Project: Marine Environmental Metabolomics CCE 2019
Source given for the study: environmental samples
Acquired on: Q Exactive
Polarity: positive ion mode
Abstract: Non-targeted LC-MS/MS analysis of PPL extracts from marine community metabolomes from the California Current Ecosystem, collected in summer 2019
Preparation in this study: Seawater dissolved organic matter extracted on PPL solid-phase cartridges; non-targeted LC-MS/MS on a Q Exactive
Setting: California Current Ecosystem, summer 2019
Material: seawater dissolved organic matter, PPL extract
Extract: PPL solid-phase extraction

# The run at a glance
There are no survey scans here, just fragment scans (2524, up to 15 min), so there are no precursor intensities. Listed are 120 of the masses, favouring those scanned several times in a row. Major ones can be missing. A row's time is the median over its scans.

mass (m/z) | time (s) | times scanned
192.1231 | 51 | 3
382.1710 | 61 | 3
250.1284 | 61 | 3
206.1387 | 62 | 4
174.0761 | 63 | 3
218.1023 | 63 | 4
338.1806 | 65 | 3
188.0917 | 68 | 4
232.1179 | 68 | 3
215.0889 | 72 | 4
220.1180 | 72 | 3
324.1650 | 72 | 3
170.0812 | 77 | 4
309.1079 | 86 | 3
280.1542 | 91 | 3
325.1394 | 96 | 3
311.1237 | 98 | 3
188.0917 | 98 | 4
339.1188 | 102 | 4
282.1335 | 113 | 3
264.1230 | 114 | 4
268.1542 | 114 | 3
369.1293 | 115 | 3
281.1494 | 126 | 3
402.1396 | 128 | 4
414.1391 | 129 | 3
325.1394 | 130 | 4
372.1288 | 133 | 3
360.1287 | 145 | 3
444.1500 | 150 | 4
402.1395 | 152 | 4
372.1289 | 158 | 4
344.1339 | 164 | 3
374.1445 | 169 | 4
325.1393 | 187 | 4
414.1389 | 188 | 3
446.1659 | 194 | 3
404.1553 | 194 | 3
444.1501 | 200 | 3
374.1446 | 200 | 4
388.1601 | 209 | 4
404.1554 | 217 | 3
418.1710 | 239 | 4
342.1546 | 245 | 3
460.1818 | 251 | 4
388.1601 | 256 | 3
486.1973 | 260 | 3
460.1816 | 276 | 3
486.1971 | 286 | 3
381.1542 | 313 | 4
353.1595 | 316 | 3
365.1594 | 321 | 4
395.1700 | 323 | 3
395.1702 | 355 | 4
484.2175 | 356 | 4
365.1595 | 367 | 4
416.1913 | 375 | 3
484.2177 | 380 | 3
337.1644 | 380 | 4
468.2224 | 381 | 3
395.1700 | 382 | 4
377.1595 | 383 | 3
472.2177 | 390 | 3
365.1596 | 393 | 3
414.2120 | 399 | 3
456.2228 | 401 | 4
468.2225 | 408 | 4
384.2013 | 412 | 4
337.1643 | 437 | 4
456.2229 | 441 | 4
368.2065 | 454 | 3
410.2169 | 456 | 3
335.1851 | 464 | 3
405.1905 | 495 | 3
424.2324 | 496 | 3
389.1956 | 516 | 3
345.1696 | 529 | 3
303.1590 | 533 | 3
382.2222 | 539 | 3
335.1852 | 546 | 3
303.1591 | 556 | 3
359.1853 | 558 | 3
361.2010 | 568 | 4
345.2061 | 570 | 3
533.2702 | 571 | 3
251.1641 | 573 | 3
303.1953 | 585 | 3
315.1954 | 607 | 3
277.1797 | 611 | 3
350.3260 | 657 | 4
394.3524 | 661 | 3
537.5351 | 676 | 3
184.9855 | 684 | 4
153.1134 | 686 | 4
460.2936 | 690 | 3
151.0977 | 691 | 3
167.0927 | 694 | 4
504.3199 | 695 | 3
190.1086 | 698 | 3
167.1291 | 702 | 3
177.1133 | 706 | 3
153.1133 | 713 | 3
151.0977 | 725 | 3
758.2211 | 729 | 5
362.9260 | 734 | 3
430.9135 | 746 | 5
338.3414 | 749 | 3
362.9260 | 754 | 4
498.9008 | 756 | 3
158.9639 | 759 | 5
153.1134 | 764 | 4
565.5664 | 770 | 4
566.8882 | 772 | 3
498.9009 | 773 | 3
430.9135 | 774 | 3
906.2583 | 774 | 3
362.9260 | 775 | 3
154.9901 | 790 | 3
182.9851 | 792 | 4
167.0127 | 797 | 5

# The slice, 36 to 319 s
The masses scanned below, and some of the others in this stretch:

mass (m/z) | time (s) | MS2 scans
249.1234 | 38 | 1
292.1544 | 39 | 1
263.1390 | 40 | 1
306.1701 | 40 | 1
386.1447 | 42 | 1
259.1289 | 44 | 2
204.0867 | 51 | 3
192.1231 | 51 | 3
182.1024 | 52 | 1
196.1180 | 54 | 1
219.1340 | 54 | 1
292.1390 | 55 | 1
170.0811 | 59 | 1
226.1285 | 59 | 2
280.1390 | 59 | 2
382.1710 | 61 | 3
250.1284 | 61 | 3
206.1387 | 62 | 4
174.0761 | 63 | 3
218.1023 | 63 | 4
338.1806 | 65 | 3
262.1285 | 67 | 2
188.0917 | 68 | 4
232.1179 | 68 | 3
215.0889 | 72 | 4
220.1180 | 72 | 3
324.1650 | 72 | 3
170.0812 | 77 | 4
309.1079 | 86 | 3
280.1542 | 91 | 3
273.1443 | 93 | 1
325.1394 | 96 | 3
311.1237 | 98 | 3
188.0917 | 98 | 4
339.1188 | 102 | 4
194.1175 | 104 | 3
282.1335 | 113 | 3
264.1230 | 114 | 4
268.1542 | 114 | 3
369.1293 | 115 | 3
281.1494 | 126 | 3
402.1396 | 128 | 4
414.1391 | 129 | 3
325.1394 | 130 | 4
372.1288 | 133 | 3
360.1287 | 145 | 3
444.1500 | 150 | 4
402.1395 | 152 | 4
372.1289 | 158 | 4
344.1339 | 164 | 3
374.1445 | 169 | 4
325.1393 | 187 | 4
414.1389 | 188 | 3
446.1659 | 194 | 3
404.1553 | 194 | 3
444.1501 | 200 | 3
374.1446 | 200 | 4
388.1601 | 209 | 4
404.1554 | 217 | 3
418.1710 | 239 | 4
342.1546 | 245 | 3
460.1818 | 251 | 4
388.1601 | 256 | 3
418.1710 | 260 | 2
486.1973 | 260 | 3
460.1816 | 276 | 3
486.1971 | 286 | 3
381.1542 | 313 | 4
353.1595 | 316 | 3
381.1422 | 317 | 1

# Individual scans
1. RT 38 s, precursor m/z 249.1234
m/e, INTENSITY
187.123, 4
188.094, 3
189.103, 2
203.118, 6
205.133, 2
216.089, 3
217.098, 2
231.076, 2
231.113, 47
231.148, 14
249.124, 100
The ion is C13H17N2O3+. (p = 0.99).
Peak formulas, by exact mass: m/z 249.124 C13H17N2O3+ (precursor) | m/z 231.113 C13H15N2O2+ (loss of H2O) | m/z 203.118 C12H15N2O+ (loss of CH2O2) | m/z 189.103 C11H13N2O+ (loss of C2H4O2) | m/z 187.123 C12H15N2+ (loss of CH2O3)

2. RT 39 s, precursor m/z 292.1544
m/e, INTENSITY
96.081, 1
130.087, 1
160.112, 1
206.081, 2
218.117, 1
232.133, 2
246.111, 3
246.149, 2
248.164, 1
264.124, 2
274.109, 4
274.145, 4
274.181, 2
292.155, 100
The ion is C16H22NO4+. (p = 0.98).
Peak formulas, by exact mass: m/z 292.155 C16H22NO4+ (precursor) | m/z 274.145 C16H20NO3+ (loss of H2O) | m/z 264.124 C14H18NO4+ (loss of C2H4) | m/z 246.149 C15H20NO2+ (loss of CH2O2) | m/z 218.117 C13H16NO2+ (loss of C3H6O2) | m/z 206.081 C11H12NO3+ (loss of C5H10O) | m/z 160.112 C11H14N+ | m/z 130.087 C6H12NO2+ | m/z 96.081 C6H10N+

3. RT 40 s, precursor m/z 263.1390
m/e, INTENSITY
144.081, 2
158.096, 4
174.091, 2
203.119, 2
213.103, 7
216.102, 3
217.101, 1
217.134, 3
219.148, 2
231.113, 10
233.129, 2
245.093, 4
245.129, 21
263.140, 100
The ion is C14H19N2O3+. (p = 0.99).
Peak formulas, by exact mass: m/z 263.140 C14H19N2O3+ (precursor) | m/z 245.129 C14H17N2O2+ (loss of H2O) | m/z 233.129 C13H17N2O2+ (loss of CH2O) | m/z 231.113 C13H15N2O2+ (loss of CH4O) | m/z 217.134 C13H17N2O+ (loss of CH2O2) | m/z 216.102 C13H14NO2+ (loss of CH5NO) | m/z 213.103 C13H13N2O+ | m/z 203.119 C12H15N2O+ (loss of C2H4O2) | m/z 174.091 C11H12NO+ (loss of C3H7NO2) | m/z 158.096 C11H12N+ | m/z 144.081 C10H10N+

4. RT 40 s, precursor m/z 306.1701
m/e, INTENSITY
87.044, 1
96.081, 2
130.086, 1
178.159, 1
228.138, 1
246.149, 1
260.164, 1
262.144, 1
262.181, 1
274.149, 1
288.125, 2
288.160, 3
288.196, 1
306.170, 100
The ion is C17H24NO4+. (p = 0.99).
Peak formulas, by exact mass: m/z 306.170 C17H24NO4+ (precursor) | m/z 288.160 C17H22NO3+ (loss of H2O) | m/z 262.181 C16H24NO2+ (loss of CO2) | m/z 262.144 C15H20NO3+ (loss of C2H4O) | m/z 246.149 C15H20NO2+ (loss of C2H4O2) | m/z 228.138 C15H18NO+ (loss of C2H6O3) | m/z 178.159 C12H20N+ | m/z 130.086 C6H12NO2+ | m/z 96.081 C6H10N+ | m/z 87.044 C4H7O2+

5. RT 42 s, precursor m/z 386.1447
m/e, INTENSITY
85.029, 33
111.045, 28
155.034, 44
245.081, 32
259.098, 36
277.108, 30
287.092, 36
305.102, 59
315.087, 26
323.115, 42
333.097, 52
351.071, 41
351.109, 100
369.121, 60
Ion C17H24NO9+, likely [M+NH4]+ of C17H20O9; structure open. (p = 0.94).
Peak formulas, by exact mass: m/z 351.109 C17H19O8+ (loss of H2O + NH3) | m/z 333.097 C17H17O7+ (loss of 2 H2O + NH3) | m/z 315.087 C17H15O6+ | m/z 305.102 C16H17O6+ | m/z 287.092 C16H15O5+ | m/z 277.108 C15H17O5+ | m/z 259.098 C15H15O4+ | m/z 155.034 C7H7O4+ | m/z 111.045 C6H7O2+ | m/z 85.029 C4H5O2+

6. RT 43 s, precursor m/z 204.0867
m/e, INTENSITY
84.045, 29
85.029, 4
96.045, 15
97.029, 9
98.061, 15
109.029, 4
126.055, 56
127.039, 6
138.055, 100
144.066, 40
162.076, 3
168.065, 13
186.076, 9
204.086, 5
The ion is C8H14NO5+. May be an in-source fragment. (p = 1.00).
Peak formulas, by exact mass: m/z 204.086 C8H14NO5+ (precursor) | m/z 186.076 C8H12NO4+ (loss of H2O) | m/z 168.065 C8H10NO3+ (loss of 2 H2O) | m/z 144.066 C6H10NO3+ (loss of C2H4O2) | m/z 138.055 C7H8NO2+ | m/z 127.039 C6H7O3+ (loss of C2H7NO2) | m/z 126.055 C6H8NO2+ (loss of C2H6O3) | m/z 109.029 C6H5O2+ | m/z 98.061 C5H8NO+ | m/z 97.029 C5H5O2+ | m/z 96.045 C5H6NO+ | m/z 84.045 C4H6NO+

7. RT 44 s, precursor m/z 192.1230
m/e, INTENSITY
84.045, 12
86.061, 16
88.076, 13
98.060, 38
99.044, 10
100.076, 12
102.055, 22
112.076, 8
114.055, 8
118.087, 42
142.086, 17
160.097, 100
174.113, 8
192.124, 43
The ion is C8H18NO4+. (p = 1.00). Class: Organooxygen compounds.
Peak formulas, by exact mass: m/z 192.124 C8H18NO4+ (precursor) | m/z 174.113 C8H16NO3+ (loss of H2O) | m/z 160.097 C7H14NO3+ (loss of CH4O) | m/z 142.086 C7H12NO2+ | m/z 118.087 C5H12NO2+ (loss of C3H6O2) | m/z 114.055 C5H8NO2+ | m/z 112.076 C6H10NO+ | m/z 102.055 C4H8NO2+ (loss of C4H10O2) | m/z 100.076 C5H10NO+ (loss of C3H8O3) | m/z 99.044 C5H7O2+ | m/z 98.060 C5H8NO+ | m/z 88.076 C4H10NO+ | m/z 86.061 C4H8NO+ | m/z 84.045 C4H6NO+

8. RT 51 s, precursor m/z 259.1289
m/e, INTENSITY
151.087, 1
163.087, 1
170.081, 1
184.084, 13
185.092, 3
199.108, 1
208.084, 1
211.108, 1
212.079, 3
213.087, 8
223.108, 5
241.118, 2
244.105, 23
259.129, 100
Ion C11H19N2O5+, likely [M+H]+ of C11H18N2O5; structure open. (p = 1.00).
Candidates for C11H18N2O5 [M+H]+, with the chance of each: aplysiapalythine C, CN=C1CC(O)(CO)CC(NCC(=O)O)=C1OC (0.29) | COC1=C(NC=C(O)CO)CC(O)(CO)CC1=N (in silico) (0.06) | none of these (0.65)
Peak formulas, by exact mass: m/z 259.129 C11H19N2O5+ (precursor) | m/z 244.105 C10H16N2O5+• | m/z 241.118 C11H17N2O4+ (loss of H2O) | m/z 223.108 C11H15N2O3+ (loss of 2 H2O) | m/z 213.087 C9H13N2O4+ (loss of C2H6O) | m/z 212.079 C9H12N2O4+• | m/z 211.108 C10H15N2O3+ (loss of CH4O2) | m/z 199.108 C9H15N2O3+ (loss of C2H4O2) | m/z 185.092 C8H13N2O3+ (loss of C3H6O2) | m/z 184.084 C8H12N2O3+• | m/z 170.081 C8H12NO3+ (loss of C3H7NO2) | m/z 163.087 C9H11N2O+ | m/z 151.087 C8H11N2O+

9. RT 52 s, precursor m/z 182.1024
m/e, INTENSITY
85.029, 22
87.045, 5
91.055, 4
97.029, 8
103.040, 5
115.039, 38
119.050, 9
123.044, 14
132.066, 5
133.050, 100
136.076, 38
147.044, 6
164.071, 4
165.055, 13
Ion C6H16NO5+, likely [M+NH4]+ of C6H12O5; structure open. (p = 0.97).
Peak formulas, by exact mass: m/z 133.050 C5H9O4+ | m/z 115.039 C5H7O3+ | m/z 103.040 C4H7O3+ | m/z 97.029 C5H5O2+ | m/z 87.045 C4H7O2+ | m/z 85.029 C4H5O2+

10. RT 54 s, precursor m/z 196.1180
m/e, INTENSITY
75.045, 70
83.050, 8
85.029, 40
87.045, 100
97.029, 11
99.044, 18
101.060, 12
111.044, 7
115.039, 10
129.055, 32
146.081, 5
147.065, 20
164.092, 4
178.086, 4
Ion C7H18NO5+, likely [M+NH4]+ of C7H14O5; structure open. (p = 0.97).
Candidates for C7H14O5 [M+NH4]+, with the chance of each: 2-(dimethoxymethyl)oxolane-3,4-diol, COC(OC)C1OCC(O)C1O (0.04) | 5-(hydroxymethyl)-2,4-dimethoxyoxolan-3-ol, COC1OC(CO)C(OC)C1O (0.03) | 2-(hydroxymethyl)-4,5-dimethoxyoxolan-3-ol, COC1OC(CO)C(O)C1OC (0.03) | none of these (0.90)
Peak formulas, by exact mass: m/z 147.065 C6H11O4+ | m/z 129.055 C6H9O3+ | m/z 115.039 C5H7O3+ | m/z 111.044 C6H7O2+ | m/z 101.060 C5H9O2+ | m/z 99.044 C5H7O2+ | m/z 97.029 C5H5O2+ | m/z 87.045 C4H7O2+ | m/z 85.029 C4H5O2+ | m/z 83.050 C5H7O+ | m/z 75.045 C3H7O2+

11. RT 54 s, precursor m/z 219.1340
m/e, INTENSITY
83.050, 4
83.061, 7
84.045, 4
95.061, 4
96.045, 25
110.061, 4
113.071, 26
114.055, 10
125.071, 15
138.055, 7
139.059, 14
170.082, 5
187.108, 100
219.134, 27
The ion is C9H19N2O4+. (p = 1.00).
Peak formulas, by exact mass: m/z 219.134 C9H19N2O4+ (precursor) | m/z 187.108 C8H15N2O3+ (loss of CH4O) | m/z 170.082 C8H12NO3+ | m/z 138.055 C7H8NO2+ | m/z 125.071 C6H9N2O+ | m/z 114.055 C5H8NO2+ | m/z 113.071 C5H9N2O+ | m/z 110.061 C6H8NO+ | m/z 96.045 C5H6NO+ | m/z 84.045 C4H6NO+ | m/z 83.061 C4H7N2+ | m/z 83.050 C5H7O+

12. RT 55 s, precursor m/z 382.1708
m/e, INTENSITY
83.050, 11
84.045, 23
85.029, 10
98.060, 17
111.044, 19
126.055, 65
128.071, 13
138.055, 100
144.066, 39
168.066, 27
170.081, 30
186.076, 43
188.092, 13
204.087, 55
Ion C15H28NO10+, likely [M+H]+ of C15H27NO10; structure open. (p = 0.96).
Peak formulas, by exact mass: m/z 204.087 C8H14NO5+ | m/z 188.092 C8H14NO4+ | m/z 186.076 C8H12NO4+ | m/z 170.081 C8H12NO3+ | m/z 168.066 C8H10NO3+ | m/z 144.066 C6H10NO3+ | m/z 138.055 C7H8NO2+ | m/z 128.071 C6H10NO2+ | m/z 126.055 C6H8NO2+ | m/z 111.044 C6H7O2+ | m/z 98.060 C5H8NO+ | m/z 85.029 C4H5O2+ | m/z 84.045 C4H6NO+ | m/z 83.050 C5H7O+

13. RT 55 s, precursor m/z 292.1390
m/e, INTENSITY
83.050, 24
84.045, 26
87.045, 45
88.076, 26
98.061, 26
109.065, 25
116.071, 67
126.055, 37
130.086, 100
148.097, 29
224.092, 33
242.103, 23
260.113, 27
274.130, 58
The ion is C12H22NO7+. (p = 0.99).
Peak formulas, by exact mass: m/z 274.130 C12H20NO6+ (loss of H2O) | m/z 260.113 C11H18NO6+ (loss of CH4O) | m/z 242.103 C11H16NO5+ | m/z 224.092 C11H14NO4+ | m/z 148.097 C6H14NO3+ | m/z 130.086 C6H12NO2+ | m/z 126.055 C6H8NO2+ | m/z 116.071 C5H10NO2+ | m/z 109.065 C7H9O+ | m/z 98.061 C5H8NO+ | m/z 88.076 C4H10NO+ | m/z 87.045 C4H7O2+ | m/z 84.045 C4H6NO+ | m/z 83.050 C5H7O+

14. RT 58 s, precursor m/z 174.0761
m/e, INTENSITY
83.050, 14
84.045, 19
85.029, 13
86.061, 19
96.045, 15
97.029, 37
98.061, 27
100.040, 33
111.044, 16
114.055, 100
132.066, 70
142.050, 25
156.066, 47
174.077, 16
The ion is C7H12NO4+. (p = 1.00).
Peak formulas, by exact mass: m/z 174.077 C7H12NO4+ (precursor) | m/z 156.066 C7H10NO3+ (loss of H2O) | m/z 142.050 C6H8NO3+ (loss of CH4O) | m/z 132.066 C5H10NO3+ (loss of C2H2O) | m/z 114.055 C5H8NO2+ (loss of C2H4O2) | m/z 111.044 C6H7O2+ (loss of CH5NO2) | m/z 100.040 C4H6NO2+ (loss of C3H6O2) | m/z 98.061 C5H8NO+ (loss of C2H4O3) | m/z 97.029 C5H5O2+ (loss of C2H7NO2) | m/z 96.045 C5H6NO+ (loss of C2H6O3) | m/z 86.061 C4H8NO+ (loss of C3H4O3) | m/z 85.029 C4H5O2+ (loss of C3H7NO2) | m/z 84.045 C4H6NO+ (loss of C3H6O3) | m/z 83.050 C5H7O+ (loss of C2H5NO3)

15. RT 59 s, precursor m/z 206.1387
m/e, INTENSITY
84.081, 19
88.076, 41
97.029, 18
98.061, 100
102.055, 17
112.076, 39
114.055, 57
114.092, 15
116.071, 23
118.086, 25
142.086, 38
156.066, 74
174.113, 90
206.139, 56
The ion is C9H20NO4+. (p = 0.94).
Peak formulas, by exact mass: m/z 206.139 C9H20NO4+ (precursor) | m/z 174.113 C8H16NO3+ (loss of CH4O) | m/z 142.086 C7H12NO2+ | m/z 118.086 C5H12NO2+ (loss of C4H8O2) | m/z 116.071 C5H10NO2+ (loss of C4H10O2) | m/z 114.092 C6H12NO+ (loss of C3H8O3) | m/z 112.076 C6H10NO+ | m/z 102.055 C4H8NO2+ | m/z 98.061 C5H8NO+ | m/z 97.029 C5H5O2+ | m/z 88.076 C4H10NO+ | m/z 84.081 C5H10N+

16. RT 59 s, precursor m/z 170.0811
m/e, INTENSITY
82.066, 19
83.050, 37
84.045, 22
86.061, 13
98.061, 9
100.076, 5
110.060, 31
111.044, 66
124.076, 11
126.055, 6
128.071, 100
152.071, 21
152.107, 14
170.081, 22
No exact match. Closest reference: 2-Acetamidophenol, CC(=O)Nc1ccccc1O ([M+H]+ 152.0706), shifted by +18.0106 (+H2O). That gives C8H12NO3+. The link is tentative.
Peak formulas, by exact mass: m/z 170.081 C8H12NO3+ (precursor) | m/z 152.071 C8H10NO2+ (loss of H2O) | m/z 128.071 C6H10NO2+ (loss of C2H2O) | m/z 111.044 C6H7O2+ (loss of C2H5NO) | m/z 110.060 C6H8NO+ (loss of C2H4O2) | m/z 100.076 C5H10NO+ (loss of C3H2O2) | m/z 98.061 C5H8NO+ (loss of C3H4O2) | m/z 83.050 C5H7O+ (loss of C3H5NO2) | m/z 82.066 C5H8N+ (loss of C3H4O3)

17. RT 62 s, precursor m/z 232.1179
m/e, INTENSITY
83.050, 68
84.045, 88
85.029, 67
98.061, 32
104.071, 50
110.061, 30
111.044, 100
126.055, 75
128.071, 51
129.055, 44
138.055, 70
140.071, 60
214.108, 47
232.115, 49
The ion is C10H18NO5+. (p = 1.00).
Peak formulas, by exact mass: m/z 214.108 C10H16NO4+ (loss of H2O) | m/z 140.071 C7H10NO2+ (loss of C3H8O3) | m/z 138.055 C7H8NO2+ | m/z 129.055 C6H9O3+ | m/z 128.071 C6H10NO2+ | m/z 126.055 C6H8NO2+ | m/z 111.044 C6H7O2+ | m/z 110.061 C6H8NO+ | m/z 104.071 C4H10NO2+ | m/z 98.061 C5H8NO+ | m/z 85.029 C4H5O2+ | m/z 84.045 C4H6NO+ | m/z 83.050 C5H7O+

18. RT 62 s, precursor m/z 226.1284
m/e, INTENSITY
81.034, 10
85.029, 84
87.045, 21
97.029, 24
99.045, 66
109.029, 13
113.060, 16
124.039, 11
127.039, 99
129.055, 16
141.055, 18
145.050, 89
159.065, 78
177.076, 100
Ion C8H20NO6+, likely [M+NH4]+ of C8H16O6; structure open. (p = 0.99).
Peak formulas, by exact mass: m/z 177.076 C7H13O5+ | m/z 159.065 C7H11O4+ | m/z 145.050 C6H9O4+ | m/z 141.055 C7H9O3+ | m/z 129.055 C6H9O3+ | m/z 127.039 C6H7O3+ | m/z 113.060 C6H9O2+ | m/z 109.029 C6H5O2+ | m/z 99.045 C5H7O2+ | m/z 97.029 C5H5O2+ | m/z 87.045 C4H7O2+ | m/z 85.029 C4H5O2+ | m/z 81.034 C5H5O+

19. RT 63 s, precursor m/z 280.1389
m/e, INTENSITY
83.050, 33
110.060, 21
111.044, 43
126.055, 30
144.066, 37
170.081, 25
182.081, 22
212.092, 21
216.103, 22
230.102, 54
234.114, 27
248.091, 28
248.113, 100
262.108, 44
The ion is C11H22NO7+. Another ion of the same compound would help confirm this. (p = 0.98).
Peak formulas, by exact mass: m/z 248.113 C10H18NO6+ (loss of CH4O) | m/z 230.102 C10H16NO5+ | m/z 212.092 C10H14NO4+ | m/z 182.081 C9H12NO3+ | m/z 170.081 C8H12NO3+ | m/z 144.066 C6H10NO3+ | m/z 126.055 C6H8NO2+ | m/z 111.044 C6H7O2+ | m/z 110.060 C6H8NO+ | m/z 83.050 C5H7O+

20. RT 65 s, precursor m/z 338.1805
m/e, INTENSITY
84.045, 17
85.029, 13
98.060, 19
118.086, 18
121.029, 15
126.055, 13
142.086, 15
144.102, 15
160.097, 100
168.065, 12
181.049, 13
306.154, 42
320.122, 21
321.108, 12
Ion C14H28NO8+, likely [M+H]+ of C14H27NO8; structure open. (p = 0.96).
Peak formulas, by exact mass: m/z 181.049 C9H9O4+ | m/z 168.065 C8H10NO3+ | m/z 160.097 C7H14NO3+ | m/z 144.102 C7H14NO2+ | m/z 142.086 C7H12NO2+ | m/z 126.055 C6H8NO2+ | m/z 121.029 C7H5O2+ | m/z 118.086 C5H12NO2+ | m/z 98.060 C5H8NO+ | m/z 85.029 C4H5O2+ | m/z 84.045 C4H6NO+

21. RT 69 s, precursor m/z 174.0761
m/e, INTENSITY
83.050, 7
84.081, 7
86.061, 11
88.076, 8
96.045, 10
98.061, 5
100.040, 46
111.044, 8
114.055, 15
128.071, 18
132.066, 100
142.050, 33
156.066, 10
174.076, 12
Ion C7H12NO4+, likely [M+H]+ of C7H11NO4; structure open. (p = 0.91).
Peak formulas, by exact mass: m/z 174.076 C7H12NO4+ (precursor) | m/z 156.066 C7H10NO3+ (loss of H2O) | m/z 142.050 C6H8NO3+ (loss of CH4O) | m/z 132.066 C5H10NO3+ (loss of C2H2O) | m/z 128.071 C6H10NO2+ (loss of CH2O2) | m/z 114.055 C5H8NO2+ (loss of C2H4O2) | m/z 111.044 C6H7O2+ (loss of CH5NO2) | m/z 100.040 C4H6NO2+ (loss of C3H6O2) | m/z 98.061 C5H8NO+ (loss of C2H4O3) | m/z 96.045 C5H6NO+ (loss of C2H6O3) | m/z 88.076 C4H10NO+ (loss of C3H2O3) | m/z 86.061 C4H8NO+ (loss of C3H4O3) | m/z 84.081 C5H10N+ (loss of C2H2O4) | m/z 83.050 C5H7O+ (loss of C2H5NO3)

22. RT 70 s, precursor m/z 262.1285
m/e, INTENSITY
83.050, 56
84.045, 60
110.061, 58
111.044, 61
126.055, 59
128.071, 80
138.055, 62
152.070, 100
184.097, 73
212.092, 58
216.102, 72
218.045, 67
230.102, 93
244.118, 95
The ion is C11H20NO6+. May be an in-source fragment. (p = 0.97).
Peak formulas, by exact mass: m/z 212.092 C10H14NO4+ | m/z 184.097 C9H14NO3+ (loss of C2H6O3) | m/z 152.070 C8H10NO2+ | m/z 138.055 C7H8NO2+ | m/z 128.071 C6H10NO2+ | m/z 126.055 C6H8NO2+ | m/z 111.044 C6H7O2+ | m/z 110.061 C6H8NO+ | m/z 84.045 C4H6NO+ | m/z 83.050 C5H7O+

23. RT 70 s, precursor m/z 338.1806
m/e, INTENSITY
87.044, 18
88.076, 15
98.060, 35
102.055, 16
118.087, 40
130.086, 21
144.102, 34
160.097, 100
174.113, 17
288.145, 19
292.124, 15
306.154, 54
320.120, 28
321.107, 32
Ion C14H28NO8+, likely [M+H]+ of C14H27NO8; structure open. (p = 0.95). Class: Organooxygen compounds.
Peak formulas, by exact mass: m/z 288.145 C13H22NO6+ | m/z 174.113 C8H16NO3+ | m/z 160.097 C7H14NO3+ | m/z 144.102 C7H14NO2+ | m/z 130.086 C6H12NO2+ | m/z 118.087 C5H12NO2+ | m/z 102.055 C4H8NO2+ | m/z 98.060 C5H8NO+ | m/z 88.076 C4H10NO+ | m/z 87.044 C4H7O2+

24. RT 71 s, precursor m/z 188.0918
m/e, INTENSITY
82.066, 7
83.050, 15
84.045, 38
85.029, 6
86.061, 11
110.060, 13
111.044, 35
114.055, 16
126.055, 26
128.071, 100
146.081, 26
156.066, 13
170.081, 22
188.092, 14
The ion is C8H14NO4+. May be an in-source fragment. (p = 1.00).
Peak formulas, by exact mass: m/z 188.092 C8H14NO4+ (precursor) | m/z 170.081 C8H12NO3+ (loss of H2O) | m/z 156.066 C7H10NO3+ (loss of CH4O) | m/z 146.081 C6H12NO3+ (loss of C2H2O) | m/z 128.071 C6H10NO2+ (loss of C2H4O2) | m/z 126.055 C6H8NO2+ (loss of C2H6O2) | m/z 114.055 C5H8NO2+ (loss of C3H6O2) | m/z 111.044 C6H7O2+ (loss of C2H7NO2) | m/z 110.060 C6H8NO+ (loss of C2H6O3) | m/z 86.061 C4H8NO+ | m/z 85.029 C4H5O2+ | m/z 84.045 C4H6NO+ | m/z 83.050 C5H7O+ | m/z 82.066 C5H8N+

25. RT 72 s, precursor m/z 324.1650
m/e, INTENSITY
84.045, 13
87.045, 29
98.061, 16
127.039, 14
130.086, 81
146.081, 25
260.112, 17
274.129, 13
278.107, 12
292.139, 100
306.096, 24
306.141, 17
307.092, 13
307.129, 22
Ion C13H26NO8+, likely [M+H]+ of C13H25NO8; structure open. (p = 0.94).
Peak formulas, by exact mass: m/z 292.139 C12H22NO7+ (loss of CH4O) | m/z 274.129 C12H20NO6+ | m/z 146.081 C6H12NO3+ | m/z 130.086 C6H12NO2+ | m/z 127.039 C6H7O3+ | m/z 98.061 C5H8NO+ | m/z 87.045 C4H7O2+ | m/z 84.045 C4H6NO+

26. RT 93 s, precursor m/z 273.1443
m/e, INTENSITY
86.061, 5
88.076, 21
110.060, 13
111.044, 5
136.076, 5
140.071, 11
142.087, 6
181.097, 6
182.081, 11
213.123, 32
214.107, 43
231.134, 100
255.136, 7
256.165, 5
The ion is C12H21N2O5+. (p = 0.99).
Peak formulas, by exact mass: m/z 255.136 C12H19N2O4+ (loss of H2O) | m/z 231.134 C10H19N2O4+ (loss of C2H2O) | m/z 214.107 C10H16NO4+ (loss of C2H5NO) | m/z 213.123 C10H17N2O3+ (loss of C2H4O2) | m/z 182.081 C9H12NO3+ (loss of C3H9NO2) | m/z 181.097 C9H13N2O2+ (loss of C3H8O3) | m/z 142.087 C7H12NO2+ | m/z 140.071 C7H10NO2+ | m/z 136.076 C8H10NO+ | m/z 111.044 C6H7O2+ | m/z 110.060 C6H8NO+ | m/z 88.076 C4H10NO+ | m/z 86.061 C4H8NO+

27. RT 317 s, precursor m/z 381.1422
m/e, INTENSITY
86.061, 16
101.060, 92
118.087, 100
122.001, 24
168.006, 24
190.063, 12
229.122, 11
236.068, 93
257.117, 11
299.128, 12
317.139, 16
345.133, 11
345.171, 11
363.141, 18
Fragments with one fitting formula: 118.087 C5H12NO2+, 101.060 C5H9O2+, 86.061 C4H8NO+. No formula scored well. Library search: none.

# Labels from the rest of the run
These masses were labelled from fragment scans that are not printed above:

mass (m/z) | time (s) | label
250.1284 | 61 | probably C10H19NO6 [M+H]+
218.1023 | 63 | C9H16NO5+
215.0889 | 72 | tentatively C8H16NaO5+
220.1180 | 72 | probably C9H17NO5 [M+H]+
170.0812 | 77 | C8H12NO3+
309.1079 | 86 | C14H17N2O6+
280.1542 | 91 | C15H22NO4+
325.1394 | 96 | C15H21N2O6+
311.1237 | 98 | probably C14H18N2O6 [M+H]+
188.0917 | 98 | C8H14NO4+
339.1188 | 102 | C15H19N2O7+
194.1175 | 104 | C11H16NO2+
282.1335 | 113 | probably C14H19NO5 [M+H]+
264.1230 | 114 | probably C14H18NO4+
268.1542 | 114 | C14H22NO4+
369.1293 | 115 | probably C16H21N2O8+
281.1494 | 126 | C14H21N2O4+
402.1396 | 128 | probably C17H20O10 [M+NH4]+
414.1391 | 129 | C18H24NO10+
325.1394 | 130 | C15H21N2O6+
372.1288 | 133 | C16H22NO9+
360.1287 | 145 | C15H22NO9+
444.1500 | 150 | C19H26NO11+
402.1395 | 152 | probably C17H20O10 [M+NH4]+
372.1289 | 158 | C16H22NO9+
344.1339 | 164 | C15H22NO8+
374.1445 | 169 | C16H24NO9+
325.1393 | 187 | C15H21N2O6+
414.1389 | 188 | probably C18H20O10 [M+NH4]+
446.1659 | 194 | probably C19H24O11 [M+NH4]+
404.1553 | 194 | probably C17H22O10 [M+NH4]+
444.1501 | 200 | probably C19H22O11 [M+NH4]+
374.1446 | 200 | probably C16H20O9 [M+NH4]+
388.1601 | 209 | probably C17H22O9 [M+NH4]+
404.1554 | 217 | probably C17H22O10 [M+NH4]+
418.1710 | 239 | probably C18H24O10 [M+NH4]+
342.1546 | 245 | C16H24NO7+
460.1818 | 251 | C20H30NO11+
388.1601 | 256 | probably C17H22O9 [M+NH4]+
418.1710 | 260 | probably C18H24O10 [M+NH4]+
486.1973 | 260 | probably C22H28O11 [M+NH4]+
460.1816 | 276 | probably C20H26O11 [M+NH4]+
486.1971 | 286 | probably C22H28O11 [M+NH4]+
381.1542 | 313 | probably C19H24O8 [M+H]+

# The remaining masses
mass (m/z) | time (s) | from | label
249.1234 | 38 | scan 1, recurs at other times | C13H17N2O3+ (perhaps background, or a peak's tail)
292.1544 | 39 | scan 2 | C16H22NO4+
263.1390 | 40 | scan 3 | C14H19N2O3+
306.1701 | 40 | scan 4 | C17H24NO4+
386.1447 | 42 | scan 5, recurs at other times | probably C17H20O9 [M+NH4]+ (perhaps background, or a peak's tail)
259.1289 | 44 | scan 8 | probably C11H18N2O5 [M+H]+
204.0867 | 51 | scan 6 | C8H14NO5+
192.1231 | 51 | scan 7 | C8H18NO4+
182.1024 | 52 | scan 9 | probably C6H12O5 [M+NH4]+
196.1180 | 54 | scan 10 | probably C7H14O5 [M+NH4]+
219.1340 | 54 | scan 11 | C9H19N2O4+
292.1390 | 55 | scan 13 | C12H22NO7+
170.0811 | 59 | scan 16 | C8H12NO3+
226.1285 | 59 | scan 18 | probably C8H16O6 [M+NH4]+
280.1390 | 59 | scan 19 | probably C11H22NO7+
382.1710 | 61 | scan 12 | probably C15H27NO10 [M+H]+
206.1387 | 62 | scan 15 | C9H20NO4+
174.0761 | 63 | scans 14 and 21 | probably C7H11NO4 [M+H]+
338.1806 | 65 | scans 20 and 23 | probably C14H27NO8 [M+H]+
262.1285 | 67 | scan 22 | C11H20NO6+
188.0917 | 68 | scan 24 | C8H14NO4+
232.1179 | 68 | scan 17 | C10H18NO5+
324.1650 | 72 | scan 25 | probably C13H25NO8 [M+H]+
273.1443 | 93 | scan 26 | C12H21N2O5+
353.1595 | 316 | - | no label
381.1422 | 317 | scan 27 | no label